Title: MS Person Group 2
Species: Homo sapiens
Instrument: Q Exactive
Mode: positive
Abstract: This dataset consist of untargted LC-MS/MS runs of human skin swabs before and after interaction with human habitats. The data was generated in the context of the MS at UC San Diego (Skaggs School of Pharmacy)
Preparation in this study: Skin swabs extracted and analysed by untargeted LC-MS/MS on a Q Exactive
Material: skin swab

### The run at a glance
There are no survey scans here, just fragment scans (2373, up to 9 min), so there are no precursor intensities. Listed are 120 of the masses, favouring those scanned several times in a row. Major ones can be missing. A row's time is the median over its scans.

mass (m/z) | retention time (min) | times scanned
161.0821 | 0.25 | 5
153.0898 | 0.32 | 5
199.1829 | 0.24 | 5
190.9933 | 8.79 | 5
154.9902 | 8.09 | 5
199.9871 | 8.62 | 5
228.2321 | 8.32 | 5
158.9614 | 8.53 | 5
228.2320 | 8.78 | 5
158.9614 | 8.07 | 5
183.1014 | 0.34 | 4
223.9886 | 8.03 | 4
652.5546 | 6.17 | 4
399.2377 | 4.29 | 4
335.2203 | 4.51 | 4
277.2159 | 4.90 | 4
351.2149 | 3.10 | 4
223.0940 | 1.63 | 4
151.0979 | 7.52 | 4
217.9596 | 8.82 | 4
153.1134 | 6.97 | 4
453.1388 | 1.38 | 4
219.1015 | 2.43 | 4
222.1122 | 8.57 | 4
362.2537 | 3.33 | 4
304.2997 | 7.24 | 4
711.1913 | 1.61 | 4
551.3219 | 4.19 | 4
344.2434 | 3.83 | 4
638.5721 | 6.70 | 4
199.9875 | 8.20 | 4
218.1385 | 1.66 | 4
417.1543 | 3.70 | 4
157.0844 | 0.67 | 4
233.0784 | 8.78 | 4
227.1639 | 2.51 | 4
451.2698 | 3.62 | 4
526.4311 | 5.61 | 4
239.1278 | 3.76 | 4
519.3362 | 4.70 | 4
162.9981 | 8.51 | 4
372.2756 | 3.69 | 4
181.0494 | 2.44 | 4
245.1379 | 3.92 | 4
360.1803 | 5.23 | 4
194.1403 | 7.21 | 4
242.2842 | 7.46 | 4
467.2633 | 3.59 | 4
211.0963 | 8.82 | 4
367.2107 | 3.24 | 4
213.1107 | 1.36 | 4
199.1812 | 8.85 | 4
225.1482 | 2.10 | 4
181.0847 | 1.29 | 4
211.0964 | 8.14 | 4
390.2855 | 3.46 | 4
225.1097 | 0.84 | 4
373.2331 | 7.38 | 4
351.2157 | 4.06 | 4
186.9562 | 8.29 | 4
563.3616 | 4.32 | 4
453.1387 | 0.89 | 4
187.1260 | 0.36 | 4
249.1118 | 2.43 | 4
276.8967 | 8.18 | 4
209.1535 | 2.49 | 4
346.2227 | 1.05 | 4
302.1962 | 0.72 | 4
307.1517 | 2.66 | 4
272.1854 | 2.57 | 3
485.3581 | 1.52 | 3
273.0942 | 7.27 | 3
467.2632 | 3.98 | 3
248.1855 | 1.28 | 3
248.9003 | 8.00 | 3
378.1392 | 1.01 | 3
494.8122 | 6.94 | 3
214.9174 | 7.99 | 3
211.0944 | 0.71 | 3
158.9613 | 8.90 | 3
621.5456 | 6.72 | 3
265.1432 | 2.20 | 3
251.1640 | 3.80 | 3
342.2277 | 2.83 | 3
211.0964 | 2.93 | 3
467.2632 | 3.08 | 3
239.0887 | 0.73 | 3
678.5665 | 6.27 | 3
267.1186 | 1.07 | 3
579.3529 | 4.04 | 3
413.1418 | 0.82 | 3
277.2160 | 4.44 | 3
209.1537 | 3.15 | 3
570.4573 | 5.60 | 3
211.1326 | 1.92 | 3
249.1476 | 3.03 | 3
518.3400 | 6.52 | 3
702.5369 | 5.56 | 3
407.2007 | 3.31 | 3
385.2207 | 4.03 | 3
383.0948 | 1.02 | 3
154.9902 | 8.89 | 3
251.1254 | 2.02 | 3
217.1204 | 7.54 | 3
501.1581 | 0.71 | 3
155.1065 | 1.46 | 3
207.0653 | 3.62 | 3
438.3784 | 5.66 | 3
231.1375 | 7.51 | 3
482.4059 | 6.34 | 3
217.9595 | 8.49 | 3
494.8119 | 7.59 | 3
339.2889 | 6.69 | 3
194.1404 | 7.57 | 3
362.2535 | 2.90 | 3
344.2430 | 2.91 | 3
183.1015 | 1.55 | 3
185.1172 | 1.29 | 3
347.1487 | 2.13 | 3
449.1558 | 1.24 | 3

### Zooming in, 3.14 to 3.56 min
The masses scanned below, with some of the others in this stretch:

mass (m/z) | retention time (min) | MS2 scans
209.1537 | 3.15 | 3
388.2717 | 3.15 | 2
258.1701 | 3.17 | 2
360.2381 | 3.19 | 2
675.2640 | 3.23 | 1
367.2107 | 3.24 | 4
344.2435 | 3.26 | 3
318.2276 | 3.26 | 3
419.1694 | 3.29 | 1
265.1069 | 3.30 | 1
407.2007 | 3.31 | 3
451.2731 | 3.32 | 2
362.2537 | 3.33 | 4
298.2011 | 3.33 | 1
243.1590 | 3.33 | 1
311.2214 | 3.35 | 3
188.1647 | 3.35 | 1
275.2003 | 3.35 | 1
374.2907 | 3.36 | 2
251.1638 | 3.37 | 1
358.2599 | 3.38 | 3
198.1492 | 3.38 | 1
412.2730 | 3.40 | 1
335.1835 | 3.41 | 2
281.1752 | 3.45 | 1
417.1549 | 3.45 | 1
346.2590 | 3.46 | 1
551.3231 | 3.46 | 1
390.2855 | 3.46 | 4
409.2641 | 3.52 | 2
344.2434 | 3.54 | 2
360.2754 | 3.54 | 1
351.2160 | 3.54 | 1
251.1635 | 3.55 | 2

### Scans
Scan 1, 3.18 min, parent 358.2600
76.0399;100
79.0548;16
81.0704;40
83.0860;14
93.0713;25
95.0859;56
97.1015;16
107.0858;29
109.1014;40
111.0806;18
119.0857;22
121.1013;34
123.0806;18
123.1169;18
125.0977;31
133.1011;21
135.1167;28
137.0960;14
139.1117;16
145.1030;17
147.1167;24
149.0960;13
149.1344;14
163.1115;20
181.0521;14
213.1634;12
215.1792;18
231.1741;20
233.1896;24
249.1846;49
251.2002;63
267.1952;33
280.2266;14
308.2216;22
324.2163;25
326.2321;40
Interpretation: Fragments with one fitting formula: 147.1167 C11H15+, 135.1167 C10H15+, 133.1011 C10H13+, 123.1169 C9H15+, 119.0857 C9H11+, 111.0806 C7H11O+, 109.1014 C8H13+, 107.0858 C8H11+, 97.1015 C7H13+, 95.0859 C7H11+, 83.0860 C6H11+, 81.0704 C6H9+, 79.0548 C6H7+, 76.0399 C2H6NO2+. Candidate ion formulas, none certain: C19H36NO5+, score 0.39. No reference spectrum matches.

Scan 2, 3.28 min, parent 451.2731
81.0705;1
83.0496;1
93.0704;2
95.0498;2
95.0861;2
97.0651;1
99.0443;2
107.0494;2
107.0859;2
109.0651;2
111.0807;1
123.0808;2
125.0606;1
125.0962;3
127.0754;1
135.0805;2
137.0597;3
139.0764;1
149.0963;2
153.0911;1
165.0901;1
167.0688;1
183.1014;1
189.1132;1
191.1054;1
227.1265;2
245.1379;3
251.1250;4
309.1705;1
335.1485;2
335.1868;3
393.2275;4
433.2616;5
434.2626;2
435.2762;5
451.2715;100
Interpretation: Fragments with one fitting formula: 149.0963 C10H13O+, 127.0754 C7H11O2+, 125.0606 C7H9O2+, 111.0807 C7H11O+, 109.0651 C7H9O+, 107.0859 C8H11+, 107.0494 C7H7O+, 99.0443 C5H7O2+, 97.0651 C6H9O+, 95.0861 C7H11+, 95.0498 C6H7O+, 93.0704 C7H9+, 83.0496 C5H7O+, 81.0705 C6H9+. No confident formula. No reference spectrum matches.

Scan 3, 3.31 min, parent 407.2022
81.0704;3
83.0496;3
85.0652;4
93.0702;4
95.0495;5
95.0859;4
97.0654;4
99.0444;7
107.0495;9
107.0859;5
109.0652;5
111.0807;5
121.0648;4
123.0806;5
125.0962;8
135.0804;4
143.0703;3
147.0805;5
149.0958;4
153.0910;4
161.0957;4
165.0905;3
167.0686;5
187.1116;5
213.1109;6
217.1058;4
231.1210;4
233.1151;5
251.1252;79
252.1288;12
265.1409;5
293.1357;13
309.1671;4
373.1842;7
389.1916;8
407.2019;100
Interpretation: Neutral losses: H2O to 389.1916. Fragments with one fitting formula: 111.0807 C7H11O+, 109.0652 C7H9O+, 107.0859 C8H11+, 107.0495 C7H7O+, 99.0444 C5H7O2+, 95.0859 C7H11+, 95.0495 C6H7O+, 93.0702 C7H9+, 85.0652 C5H9O+. No confident formula. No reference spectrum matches.

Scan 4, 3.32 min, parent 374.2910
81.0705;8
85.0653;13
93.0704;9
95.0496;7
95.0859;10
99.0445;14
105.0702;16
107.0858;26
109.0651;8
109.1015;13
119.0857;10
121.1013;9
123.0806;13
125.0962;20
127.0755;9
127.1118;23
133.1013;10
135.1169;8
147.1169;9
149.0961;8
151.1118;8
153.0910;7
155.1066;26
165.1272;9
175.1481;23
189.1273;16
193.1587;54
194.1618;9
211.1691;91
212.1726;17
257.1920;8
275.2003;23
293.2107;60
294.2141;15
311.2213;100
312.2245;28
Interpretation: Fragments with one fitting formula: 151.1118 C10H15O+, 149.0961 C10H13O+, 147.1169 C11H15+, 135.1169 C10H15+, 133.1013 C10H13+, 127.1118 C8H15O+, 127.0755 C7H11O2+, 119.0857 C9H11+, 109.1015 C8H13+, 109.0651 C7H9O+, 107.0858 C8H11+, 105.0702 C8H9+, 99.0445 C5H7O2+, 95.0859 C7H11+, 95.0496 C6H7O+, 93.0704 C7H9+, 85.0653 C5H9O+, 81.0705 C6H9+. Candidate ion formulas, none certain: C20H40NO5+, score 0.42. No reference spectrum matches.

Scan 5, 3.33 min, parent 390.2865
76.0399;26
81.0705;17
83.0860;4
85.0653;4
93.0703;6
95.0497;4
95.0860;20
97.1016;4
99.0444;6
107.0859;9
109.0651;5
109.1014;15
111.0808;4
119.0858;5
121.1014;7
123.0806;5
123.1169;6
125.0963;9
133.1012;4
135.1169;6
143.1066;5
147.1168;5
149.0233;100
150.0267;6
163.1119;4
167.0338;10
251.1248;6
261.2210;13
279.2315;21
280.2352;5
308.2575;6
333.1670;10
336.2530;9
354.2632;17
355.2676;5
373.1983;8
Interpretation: Ion C20H40NO6+, likely [M+H]+ of C20H39NO6; structure open. A better scan would help confirm this. Estimated probability 0.76.
Peaks: 76.0399: C2H6NO2+ | 81.0705: C6H9+ | 83.0860: C6H11+ | 93.0703: C7H9+ | 95.0497: C6H7O+ | 95.0860: C7H11+ | 99.0444: C5H7O2+ | 107.0859: C8H11+ | 109.0651: C7H9O+ | 109.1014: C8H13+ | 119.0858: C9H11+ | 123.1169: C9H15+ | 133.1012: C10H13+ | 135.1169: C10H15+ | 143.1066: C8H15O2+ | 147.1168: C11H15+ | 149.0233: C8H5O3+ | 167.0338: C8H7O4+ | 261.2210: C18H29O+ | 279.2315: C18H31O2+ | 308.2575: C19H34NO2+ | 336.2530: C20H34NO3+ (loss of 3 H2O) | 354.2632: C20H36NO4+ (loss of 2 H2O)

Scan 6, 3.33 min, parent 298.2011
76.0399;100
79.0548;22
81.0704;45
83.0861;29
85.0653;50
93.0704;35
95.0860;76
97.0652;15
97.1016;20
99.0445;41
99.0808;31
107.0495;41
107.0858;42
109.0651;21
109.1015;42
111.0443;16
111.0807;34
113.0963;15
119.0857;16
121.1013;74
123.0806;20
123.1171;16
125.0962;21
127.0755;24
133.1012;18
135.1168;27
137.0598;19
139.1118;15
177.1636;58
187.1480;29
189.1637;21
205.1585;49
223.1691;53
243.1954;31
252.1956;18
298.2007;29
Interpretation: A weak lead: FA 14:2;O amide of glycine, C16H27NO4, [M+H]+. Estimated probability 0.71.
Peaks: 76.0399: C2H6NO2+ | 79.0548: C6H7+ | 81.0704: C6H9+ | 83.0861: C6H11+ | 85.0653: C5H9O+ | 93.0704: C7H9+ | 95.0860: C7H11+ | 97.0652: C6H9O+ | 97.1016: C7H13+ | 99.0445: C5H7O2+ | 99.0808: C6H11O+ | 107.0495: C7H7O+ | 107.0858: C8H11+ | 109.0651: C7H9O+ | 109.1015: C8H13+ | 111.0443: C6H7O2+ | 111.0807: C7H11O+ | 113.0963: C7H13O+ | 119.0857: C9H11+ | 123.1171: C9H15+ | 127.0755: C7H11O2+ | 133.1012: C10H13+ | 135.1168: C10H15+ | 137.0598: C8H9O2+ | 139.1118: C9H15O+ | 177.1636: C13H21+ | 187.1480: C14H19+ | 189.1637: C14H21+ | 205.1585: C14H21O+ (loss of C2H7NO3) | 223.1691: C14H23O2+ (loss of C2H5NO2) | 243.1954: C14H27O3+ (loss of C2HNO) | 252.1956: C15H26NO2+ (loss of CH2O2) | 298.2007: precursor

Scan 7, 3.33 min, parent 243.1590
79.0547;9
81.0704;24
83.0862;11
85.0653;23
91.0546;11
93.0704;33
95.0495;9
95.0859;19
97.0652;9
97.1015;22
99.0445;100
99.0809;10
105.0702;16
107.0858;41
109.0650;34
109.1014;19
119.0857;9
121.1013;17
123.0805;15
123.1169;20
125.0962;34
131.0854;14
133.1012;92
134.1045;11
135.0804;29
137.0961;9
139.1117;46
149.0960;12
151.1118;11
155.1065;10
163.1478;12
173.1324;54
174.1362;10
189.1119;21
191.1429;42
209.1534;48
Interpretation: Ion C13H23O4+, likely [M+H]+ of C13H22O4; structure open. Estimated probability 0.92.
Peaks: 79.0547: C6H7+ | 81.0704: C6H9+ | 83.0862: C6H11+ | 85.0653: C5H9O+ | 91.0546: C7H7+ | 93.0704: C7H9+ | 95.0495: C6H7O+ | 95.0859: C7H11+ | 97.0652: C6H9O+ | 97.1015: C7H13+ | 99.0445: C5H7O2+ | 99.0809: C6H11O+ | 105.0702: C8H9+ | 107.0858: C8H11+ | 109.0650: C7H9O+ | 109.1014: C8H13+ | 119.0857: C9H11+ | 123.1169: C9H15+ | 131.0854: C10H11+ | 133.1012: C10H13+ | 137.0961: C9H13O+ | 139.1117: C9H15O+ | 149.0960: C10H13O+ | 151.1118: C10H15O+ (loss of C3H8O3) | 155.1065: C9H15O2+ (loss of C4H8O2) | 163.1478: C12H19+ (loss of CH4O4) | 189.1119: C9H17O4+ (loss of C4H6)

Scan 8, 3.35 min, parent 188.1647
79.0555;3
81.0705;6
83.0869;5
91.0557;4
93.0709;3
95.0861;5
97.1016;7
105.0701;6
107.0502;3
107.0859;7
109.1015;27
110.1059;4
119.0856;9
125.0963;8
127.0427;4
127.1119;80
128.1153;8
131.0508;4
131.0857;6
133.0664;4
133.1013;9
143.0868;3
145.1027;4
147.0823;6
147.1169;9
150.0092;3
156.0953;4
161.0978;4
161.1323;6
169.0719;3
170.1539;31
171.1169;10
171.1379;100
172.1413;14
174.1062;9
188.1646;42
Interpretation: Ion C10H22NO2+, likely [M+H]+ of C10H21NO2; structure open. Estimated probability 0.76. Likely class: Organonitrogen compounds.
Ranked candidates for C10H21NO2 [M+H]+: NAE 8:0, CCCCCCCC(=O)NCCO (35%) | 2-aminoethyl octanoate, CCCCCCCC(=O)OCCN (in silico) (4%) | other (61%)
Peaks: 81.0705: C6H9+ | 95.0861: C7H11+ | 97.1016: C7H13+ (loss of C3H9NO2) | 107.0859: C8H11+ | 109.1015: C8H13+ | 127.1119: C8H15O+ (loss of C2H7NO) | 170.1539: C10H20NO+ (loss of H2O) | 171.1379: C10H19O2+ (loss of NH3) | 188.1646: precursor

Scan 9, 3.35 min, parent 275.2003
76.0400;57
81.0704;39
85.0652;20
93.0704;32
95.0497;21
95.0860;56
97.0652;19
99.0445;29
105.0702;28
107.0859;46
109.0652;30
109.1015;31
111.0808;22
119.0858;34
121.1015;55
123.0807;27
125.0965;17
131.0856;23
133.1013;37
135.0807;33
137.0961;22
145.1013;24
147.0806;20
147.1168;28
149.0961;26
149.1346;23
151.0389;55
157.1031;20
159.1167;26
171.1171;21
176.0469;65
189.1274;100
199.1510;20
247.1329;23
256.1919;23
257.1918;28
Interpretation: Composition C18H27O2+; not identified further. Estimated probability 1.00.
Peaks: 81.0704: C6H9+ | 85.0652: C5H9O+ | 93.0704: C7H9+ | 95.0497: C6H7O+ | 95.0860: C7H11+ | 97.0652: C6H9O+ | 99.0445: C5H7O2+ | 105.0702: C8H9+ | 107.0859: C8H11+ | 109.0652: C7H9O+ | 109.1015: C8H13+ | 111.0808: C7H11O+ | 119.0858: C9H11+ | 131.0856: C10H11+ | 133.1013: C10H13+ | 137.0961: C9H13O+ | 145.1013: C11H13+ | 147.0806: C10H11O+ | 147.1168: C11H15+ | 149.0961: C10H13O+ | 159.1167: C12H15+ | 171.1171: C13H15+ | 189.1274: C13H17O+ (loss of C5H10O)

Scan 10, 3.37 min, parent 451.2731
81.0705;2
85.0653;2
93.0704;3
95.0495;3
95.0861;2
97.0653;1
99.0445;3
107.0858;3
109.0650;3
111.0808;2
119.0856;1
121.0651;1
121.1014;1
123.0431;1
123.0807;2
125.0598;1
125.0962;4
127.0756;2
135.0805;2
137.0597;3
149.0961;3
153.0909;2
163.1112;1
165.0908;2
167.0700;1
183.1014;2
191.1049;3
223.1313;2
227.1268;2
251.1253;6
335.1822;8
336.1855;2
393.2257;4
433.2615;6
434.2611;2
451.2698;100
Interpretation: Fragments with one fitting formula: 127.0756 C7H11O2+, 125.0598 C7H9O2+, 121.0651 C8H9O+, 119.0856 C9H11+, 111.0808 C7H11O+, 109.0650 C7H9O+, 107.0858 C8H11+, 99.0445 C5H7O2+, 97.0653 C6H9O+, 95.0861 C7H11+, 95.0495 C6H7O+, 93.0704 C7H9+, 85.0653 C5H9O+, 81.0705 C6H9+. No confident formula. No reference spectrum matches.

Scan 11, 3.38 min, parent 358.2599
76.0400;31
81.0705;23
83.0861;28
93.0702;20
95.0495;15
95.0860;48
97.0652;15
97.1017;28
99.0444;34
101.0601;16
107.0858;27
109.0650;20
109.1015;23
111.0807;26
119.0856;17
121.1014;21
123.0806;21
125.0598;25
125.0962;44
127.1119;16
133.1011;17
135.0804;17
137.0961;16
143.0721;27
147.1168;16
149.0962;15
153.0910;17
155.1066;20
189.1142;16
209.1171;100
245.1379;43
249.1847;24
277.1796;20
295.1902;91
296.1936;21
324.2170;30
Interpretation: Fragments with one fitting formula: 149.0962 C10H13O+, 147.1168 C11H15+, 137.0961 C9H13O+, 133.1011 C10H13+, 127.1119 C8H15O+, 125.0598 C7H9O2+, 119.0856 C9H11+, 111.0807 C7H11O+, 109.1015 C8H13+, 109.0650 C7H9O+, 107.0858 C8H11+, 101.0601 C5H9O2+, 99.0444 C5H7O2+, 97.1017 C7H13+, 97.0652 C6H9O+, 95.0860 C7H11+, 95.0495 C6H7O+, 93.0702 C7H9+, 83.0861 C6H11+, 81.0705 C6H9+, 76.0400 C2H6NO2+. Candidate ion formulas, none certain: C19H36NO5+, score 0.33. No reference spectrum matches.

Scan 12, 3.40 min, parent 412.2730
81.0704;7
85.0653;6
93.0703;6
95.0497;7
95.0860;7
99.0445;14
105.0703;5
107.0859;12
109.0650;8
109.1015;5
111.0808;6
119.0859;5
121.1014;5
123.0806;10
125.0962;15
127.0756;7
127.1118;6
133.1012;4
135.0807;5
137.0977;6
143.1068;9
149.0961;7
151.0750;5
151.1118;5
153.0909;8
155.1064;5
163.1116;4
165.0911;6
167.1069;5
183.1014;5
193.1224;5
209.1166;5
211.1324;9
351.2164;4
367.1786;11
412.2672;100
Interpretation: Fragments with one fitting formula: 151.1118 C10H15O+, 149.0961 C10H13O+, 143.1068 C8H15O2+, 133.1012 C10H13+, 127.1118 C8H15O+, 127.0756 C7H11O2+, 119.0859 C9H11+, 111.0808 C7H11O+, 109.1015 C8H13+, 109.0650 C7H9O+, 107.0859 C8H11+, 105.0703 C8H9+, 99.0445 C5H7O2+, 95.0860 C7H11+, 95.0497 C6H7O+, 93.0703 C7H9+, 85.0653 C5H9O+, 81.0704 C6H9+. No confident formula. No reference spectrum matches.

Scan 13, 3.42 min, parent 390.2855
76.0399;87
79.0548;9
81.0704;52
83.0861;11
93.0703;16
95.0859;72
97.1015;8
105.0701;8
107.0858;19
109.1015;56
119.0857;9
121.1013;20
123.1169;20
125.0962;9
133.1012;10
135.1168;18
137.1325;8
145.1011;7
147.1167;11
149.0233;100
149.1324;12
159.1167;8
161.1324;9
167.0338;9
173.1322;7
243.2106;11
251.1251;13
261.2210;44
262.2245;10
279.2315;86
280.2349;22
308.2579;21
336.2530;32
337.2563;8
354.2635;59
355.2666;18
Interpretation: Ion C20H40NO6+, likely [M+H]+ of C20H39NO6; structure open. A better scan would help confirm this. Estimated probability 0.87.
Ranked candidates for C20H39NO6 [M+H]+: O=C(O)CNC(=O)CCCCCCCC(O)C(O)CCCCCCCCO (in silico) (10%) | other (90%)
Peaks: 76.0399: C2H6NO2+ | 79.0548: C6H7+ | 81.0704: C6H9+ | 83.0861: C6H11+ | 93.0703: C7H9+ | 95.0859: C7H11+ | 97.1015: C7H13+ | 105.0701: C8H9+ | 107.0858: C8H11+ | 109.1015: C8H13+ | 119.0857: C9H11+ | 123.1169: C9H15+ | 133.1012: C10H13+ | 135.1168: C10H15+ | 137.1325: C10H17+ | 145.1011: C11H13+ | 147.1167: C11H15+ | 149.0233: C8H5O3+ | 149.1324: C11H17+ | 159.1167: C12H15+ | 161.1324: C12H17+ | 167.0338: C8H7O4+ | 173.1322: C13H17+ | 243.2106: C18H27+ | 261.2210: C18H29O+ | 279.2315: C18H31O2+ | 308.2579: C19H34NO2+ | 336.2530: C20H34NO3+ (loss of 3 H2O) | 354.2635: C20H36NO4+ (loss of 2 H2O)

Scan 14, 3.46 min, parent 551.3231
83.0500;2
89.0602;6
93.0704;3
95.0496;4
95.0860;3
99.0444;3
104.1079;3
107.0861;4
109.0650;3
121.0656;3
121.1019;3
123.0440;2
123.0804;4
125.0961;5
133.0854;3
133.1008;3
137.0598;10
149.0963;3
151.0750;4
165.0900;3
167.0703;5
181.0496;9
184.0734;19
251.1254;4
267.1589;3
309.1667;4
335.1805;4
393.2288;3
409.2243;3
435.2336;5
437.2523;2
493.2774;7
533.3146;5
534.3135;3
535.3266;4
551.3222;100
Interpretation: Neutral losses: H2O to 533.3146. Fragments with one fitting formula: 149.0963 C10H13O+, 133.1008 C10H13+, 123.0440 C7H7O2+, 121.0656 C8H9O+, 109.0650 C7H9O+, 107.0861 C8H11+, 104.1079 C5H14NO+, 99.0444 C5H7O2+, 95.0860 C7H11+, 95.0496 C6H7O+, 93.0704 C7H9+, 89.0602 C4H9O2+. No confident formula. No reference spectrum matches.

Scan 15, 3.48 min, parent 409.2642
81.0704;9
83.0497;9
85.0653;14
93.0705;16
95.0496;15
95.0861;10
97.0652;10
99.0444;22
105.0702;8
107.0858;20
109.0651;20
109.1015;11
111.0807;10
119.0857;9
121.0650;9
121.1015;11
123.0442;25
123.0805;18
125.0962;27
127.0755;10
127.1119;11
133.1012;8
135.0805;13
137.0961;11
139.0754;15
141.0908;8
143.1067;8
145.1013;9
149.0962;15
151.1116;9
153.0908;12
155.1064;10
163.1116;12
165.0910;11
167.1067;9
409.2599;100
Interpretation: Fragments with one fitting formula: 149.0962 C10H13O+, 145.1013 C11H13+, 143.1067 C8H15O2+, 137.0961 C9H13O+, 133.1012 C10H13+, 127.1119 C8H15O+, 127.0755 C7H11O2+, 123.0442 C7H7O2+, 121.0650 C8H9O+, 119.0857 C9H11+, 111.0807 C7H11O+, 109.1015 C8H13+, 109.0651 C7H9O+, 107.0858 C8H11+, 105.0702 C8H9+, 99.0444 C5H7O2+, 97.0652 C6H9O+, 95.0861 C7H11+, 95.0496 C6H7O+, 93.0705 C7H9+, 85.0653 C5H9O+, 83.0497 C5H7O+, 81.0704 C6H9+. No confident formula. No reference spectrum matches.

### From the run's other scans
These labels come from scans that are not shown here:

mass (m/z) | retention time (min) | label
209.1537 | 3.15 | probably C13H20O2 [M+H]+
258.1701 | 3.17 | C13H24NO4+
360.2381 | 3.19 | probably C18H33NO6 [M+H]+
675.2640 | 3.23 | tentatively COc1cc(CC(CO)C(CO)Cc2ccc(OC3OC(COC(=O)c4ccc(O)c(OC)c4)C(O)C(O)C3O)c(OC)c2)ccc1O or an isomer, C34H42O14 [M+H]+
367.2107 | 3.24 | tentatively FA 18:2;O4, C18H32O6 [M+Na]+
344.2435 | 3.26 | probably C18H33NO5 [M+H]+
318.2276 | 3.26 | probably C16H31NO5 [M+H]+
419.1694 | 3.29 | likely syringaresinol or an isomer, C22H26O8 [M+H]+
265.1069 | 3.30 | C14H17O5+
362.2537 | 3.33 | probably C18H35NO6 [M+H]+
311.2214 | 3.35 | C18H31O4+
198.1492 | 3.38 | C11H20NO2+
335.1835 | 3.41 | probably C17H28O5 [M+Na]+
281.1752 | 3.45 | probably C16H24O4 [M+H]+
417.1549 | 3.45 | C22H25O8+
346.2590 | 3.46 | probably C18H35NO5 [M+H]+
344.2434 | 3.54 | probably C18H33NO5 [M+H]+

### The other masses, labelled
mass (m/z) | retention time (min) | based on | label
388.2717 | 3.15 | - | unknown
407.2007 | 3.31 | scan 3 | unknown
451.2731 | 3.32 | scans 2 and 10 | unknown
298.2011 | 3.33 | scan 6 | tentatively FA 14:2;O amide of glycine, C16H27NO4 [M+H]+
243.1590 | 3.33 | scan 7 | probably C13H22O4 [M+H]+
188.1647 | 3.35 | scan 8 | probably C10H21NO2 [M+H]+
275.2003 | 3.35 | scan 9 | C18H27O2+
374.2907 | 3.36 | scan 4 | unknown
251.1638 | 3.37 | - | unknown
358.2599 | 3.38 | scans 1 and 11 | unknown
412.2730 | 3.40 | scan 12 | unknown
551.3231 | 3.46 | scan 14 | unknown
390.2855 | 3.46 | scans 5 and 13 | probably C20H39NO6 [M+H]+
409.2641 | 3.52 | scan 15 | unknown
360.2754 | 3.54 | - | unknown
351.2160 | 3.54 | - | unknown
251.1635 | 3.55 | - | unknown